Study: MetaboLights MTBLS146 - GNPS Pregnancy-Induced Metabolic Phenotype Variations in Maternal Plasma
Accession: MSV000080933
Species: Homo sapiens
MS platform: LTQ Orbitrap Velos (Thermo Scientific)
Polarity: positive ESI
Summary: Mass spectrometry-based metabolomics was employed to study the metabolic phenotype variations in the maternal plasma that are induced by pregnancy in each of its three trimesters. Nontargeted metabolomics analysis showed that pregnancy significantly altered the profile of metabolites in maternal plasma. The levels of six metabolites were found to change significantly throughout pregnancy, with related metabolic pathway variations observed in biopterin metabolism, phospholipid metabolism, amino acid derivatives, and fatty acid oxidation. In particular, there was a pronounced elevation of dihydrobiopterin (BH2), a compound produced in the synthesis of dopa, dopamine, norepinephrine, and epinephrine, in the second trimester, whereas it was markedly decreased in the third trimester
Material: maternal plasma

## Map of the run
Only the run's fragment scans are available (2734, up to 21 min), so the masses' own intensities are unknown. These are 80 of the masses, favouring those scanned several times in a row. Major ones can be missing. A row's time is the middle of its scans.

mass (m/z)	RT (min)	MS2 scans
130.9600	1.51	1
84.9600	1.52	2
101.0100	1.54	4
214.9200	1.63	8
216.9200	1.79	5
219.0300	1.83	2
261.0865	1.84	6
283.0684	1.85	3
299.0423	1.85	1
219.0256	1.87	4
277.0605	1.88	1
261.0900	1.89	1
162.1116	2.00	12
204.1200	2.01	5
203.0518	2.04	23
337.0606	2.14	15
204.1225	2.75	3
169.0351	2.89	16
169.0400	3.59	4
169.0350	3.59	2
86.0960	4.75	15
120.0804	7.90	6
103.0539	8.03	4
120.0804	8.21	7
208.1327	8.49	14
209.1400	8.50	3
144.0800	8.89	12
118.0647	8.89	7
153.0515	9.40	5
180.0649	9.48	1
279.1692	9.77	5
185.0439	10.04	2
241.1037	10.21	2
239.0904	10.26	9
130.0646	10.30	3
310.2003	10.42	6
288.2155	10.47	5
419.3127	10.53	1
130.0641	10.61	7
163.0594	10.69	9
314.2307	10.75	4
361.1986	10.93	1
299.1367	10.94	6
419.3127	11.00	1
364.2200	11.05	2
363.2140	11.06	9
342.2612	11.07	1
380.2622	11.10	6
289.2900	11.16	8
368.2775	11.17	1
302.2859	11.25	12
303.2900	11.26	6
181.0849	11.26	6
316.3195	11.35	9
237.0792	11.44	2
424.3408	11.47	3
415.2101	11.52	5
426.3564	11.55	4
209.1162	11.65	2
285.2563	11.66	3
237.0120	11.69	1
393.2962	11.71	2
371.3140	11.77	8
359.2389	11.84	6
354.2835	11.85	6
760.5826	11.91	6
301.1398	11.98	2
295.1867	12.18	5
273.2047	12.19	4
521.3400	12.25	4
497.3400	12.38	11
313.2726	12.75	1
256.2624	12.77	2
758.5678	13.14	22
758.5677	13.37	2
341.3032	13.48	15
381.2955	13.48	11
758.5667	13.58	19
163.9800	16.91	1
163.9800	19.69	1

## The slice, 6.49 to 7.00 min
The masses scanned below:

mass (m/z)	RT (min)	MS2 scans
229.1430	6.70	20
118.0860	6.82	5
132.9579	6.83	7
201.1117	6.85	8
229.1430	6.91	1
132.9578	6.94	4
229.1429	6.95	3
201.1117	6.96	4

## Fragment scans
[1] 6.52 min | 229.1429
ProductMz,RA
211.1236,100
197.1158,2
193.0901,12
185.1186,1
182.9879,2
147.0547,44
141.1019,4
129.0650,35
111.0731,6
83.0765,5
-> Ion formula C12H21O4+; adduct and structure open. A better scan would help confirm this. Much of the strong signal is not assigned to this ion.

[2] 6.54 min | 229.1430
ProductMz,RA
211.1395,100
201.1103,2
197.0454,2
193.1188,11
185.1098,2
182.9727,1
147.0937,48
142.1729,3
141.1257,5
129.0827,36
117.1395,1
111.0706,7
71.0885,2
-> Best ion formula, uncertain: C12H21O4+. A better scan would help confirm this. Much of the strong signal is not assigned to this ion.

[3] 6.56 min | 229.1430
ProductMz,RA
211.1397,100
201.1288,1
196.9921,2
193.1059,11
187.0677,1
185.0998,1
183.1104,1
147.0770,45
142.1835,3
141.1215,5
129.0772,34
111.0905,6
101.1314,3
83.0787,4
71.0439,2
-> Best ion formula, uncertain: C12H21O4+. A better scan would help confirm this. Much of the strong signal is not assigned to this ion.

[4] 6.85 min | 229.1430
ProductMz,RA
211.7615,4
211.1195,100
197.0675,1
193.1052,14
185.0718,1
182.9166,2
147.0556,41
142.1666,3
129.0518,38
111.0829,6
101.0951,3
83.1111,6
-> Ion formula C12H21O4+; adduct and structure open. A better scan would help confirm this. Much of the strong signal is not assigned to this ion.

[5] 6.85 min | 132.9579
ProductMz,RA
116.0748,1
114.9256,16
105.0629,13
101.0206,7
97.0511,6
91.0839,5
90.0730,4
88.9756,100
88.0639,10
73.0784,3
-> Reads as inorganic or metal-containing ion. A better scan would help confirm this. Estimated probability 0.73.

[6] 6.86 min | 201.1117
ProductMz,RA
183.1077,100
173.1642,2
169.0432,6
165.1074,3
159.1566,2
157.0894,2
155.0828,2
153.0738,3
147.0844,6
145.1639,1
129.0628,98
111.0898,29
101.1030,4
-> Best ion formula, uncertain: C10H17O4+. A better scan would help confirm this. Much of the strong signal is not assigned to this ion.

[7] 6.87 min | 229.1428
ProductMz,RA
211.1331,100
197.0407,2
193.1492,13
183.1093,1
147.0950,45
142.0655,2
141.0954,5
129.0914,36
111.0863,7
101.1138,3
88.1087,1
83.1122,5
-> Best ion formula, uncertain: C12H21O4+. Estimated probability 0.57.
Peak assignments: 129.0914 C7H13O2+ (C5H8O2 lost) | 211.1331 C12H19O3+ (H2O lost)

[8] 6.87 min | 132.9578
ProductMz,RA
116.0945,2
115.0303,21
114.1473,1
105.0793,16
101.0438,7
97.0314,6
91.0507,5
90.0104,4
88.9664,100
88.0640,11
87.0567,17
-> Reads as inorganic or metal-containing ion. A better scan would help confirm this. Estimated probability 0.67.

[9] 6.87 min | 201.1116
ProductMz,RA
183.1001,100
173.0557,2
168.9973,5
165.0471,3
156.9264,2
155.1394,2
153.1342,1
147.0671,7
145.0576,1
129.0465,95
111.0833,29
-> Best ion formula, uncertain: C10H17O4+. A better scan would help confirm this. Much of the strong signal is not assigned to this ion.

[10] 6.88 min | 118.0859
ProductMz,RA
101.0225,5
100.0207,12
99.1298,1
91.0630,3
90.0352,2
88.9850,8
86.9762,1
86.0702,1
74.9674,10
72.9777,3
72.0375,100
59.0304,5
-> Best ion formula, uncertain: C5H12NO2+. A better scan would help confirm this. Much of the strong signal is not assigned to this ion.

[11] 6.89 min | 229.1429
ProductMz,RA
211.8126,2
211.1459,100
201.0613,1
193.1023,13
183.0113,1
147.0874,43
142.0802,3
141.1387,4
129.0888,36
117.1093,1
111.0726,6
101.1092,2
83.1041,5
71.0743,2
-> Best ion formula, uncertain: C12H21O4+. A better scan would help confirm this. Much of the strong signal is not assigned to this ion.

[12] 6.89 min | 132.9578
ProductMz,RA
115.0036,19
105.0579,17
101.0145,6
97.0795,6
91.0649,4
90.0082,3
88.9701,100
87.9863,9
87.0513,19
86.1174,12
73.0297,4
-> Reads as inorganic or metal-containing ion. A better scan would help confirm this. Estimated probability 0.69.

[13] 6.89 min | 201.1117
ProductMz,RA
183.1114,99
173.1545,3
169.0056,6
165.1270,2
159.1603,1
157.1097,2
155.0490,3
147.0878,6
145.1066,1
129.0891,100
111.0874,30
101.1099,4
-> Best ion formula, uncertain: C10H17O4+. A better scan would help confirm this. Much of the strong signal is not assigned to this ion.

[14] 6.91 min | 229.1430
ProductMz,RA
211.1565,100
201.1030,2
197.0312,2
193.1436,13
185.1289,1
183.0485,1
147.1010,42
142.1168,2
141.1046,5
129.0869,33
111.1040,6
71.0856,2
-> Best ion formula, uncertain: C12H21O4+. A better scan would help confirm this. Much of the strong signal is not assigned to this ion.

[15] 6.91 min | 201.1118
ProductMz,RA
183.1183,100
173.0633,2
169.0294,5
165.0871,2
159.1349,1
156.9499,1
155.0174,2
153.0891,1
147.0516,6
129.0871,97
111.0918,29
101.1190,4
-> Best ion formula, uncertain: C10H17O4+. A better scan would help confirm this. Much of the strong signal is not assigned to this ion.

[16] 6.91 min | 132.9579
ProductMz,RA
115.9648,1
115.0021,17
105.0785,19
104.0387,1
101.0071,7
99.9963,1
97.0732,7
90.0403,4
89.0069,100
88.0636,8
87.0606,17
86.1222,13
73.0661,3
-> Reads as inorganic or metal-containing ion. A better scan would help confirm this. Estimated probability 0.74.

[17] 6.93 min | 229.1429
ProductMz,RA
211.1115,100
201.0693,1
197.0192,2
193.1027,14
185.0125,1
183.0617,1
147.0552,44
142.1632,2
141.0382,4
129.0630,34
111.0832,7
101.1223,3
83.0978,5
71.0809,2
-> Ion formula C12H21O4+; adduct and structure open. A better scan would help confirm this. Much of the strong signal is not assigned to this ion.

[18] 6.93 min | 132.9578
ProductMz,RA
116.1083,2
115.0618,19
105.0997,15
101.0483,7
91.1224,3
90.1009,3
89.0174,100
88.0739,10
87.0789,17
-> Reads as inorganic or metal-containing ion. A better scan would help confirm this. Estimated probability 0.69.

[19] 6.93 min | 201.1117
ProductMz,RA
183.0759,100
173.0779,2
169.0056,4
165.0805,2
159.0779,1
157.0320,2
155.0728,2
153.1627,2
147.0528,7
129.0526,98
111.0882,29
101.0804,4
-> Best ion formula, uncertain: C10H17O4+. A better scan would help confirm this. Much of the strong signal is not assigned to this ion.

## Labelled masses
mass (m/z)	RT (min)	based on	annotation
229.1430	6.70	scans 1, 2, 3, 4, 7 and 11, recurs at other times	probably C12H21O4+ (the spectrum may be mixed) (perhaps background, or a peak's tail)
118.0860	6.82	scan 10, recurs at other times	tentatively C5H12NO2+ (the spectrum may be mixed) (perhaps background, or a peak's tail)
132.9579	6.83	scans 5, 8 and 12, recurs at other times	probably an inorganic or metal-containing ion (perhaps background, or a peak's tail)
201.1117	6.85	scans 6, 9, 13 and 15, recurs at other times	tentatively C10H17O4+ (the spectrum may be mixed) (perhaps background, or a peak's tail)
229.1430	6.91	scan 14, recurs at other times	tentatively C12H21O4+ (the spectrum may be mixed) (perhaps background, or a peak's tail)
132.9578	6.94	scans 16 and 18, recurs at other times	probably an inorganic or metal-containing ion (perhaps background, or a peak's tail)
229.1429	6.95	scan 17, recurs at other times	probably C12H21O4+ (the spectrum may be mixed) (perhaps background, or a peak's tail)
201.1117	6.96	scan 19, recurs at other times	tentatively C10H17O4+ (the spectrum may be mixed) (perhaps background, or a peak's tail)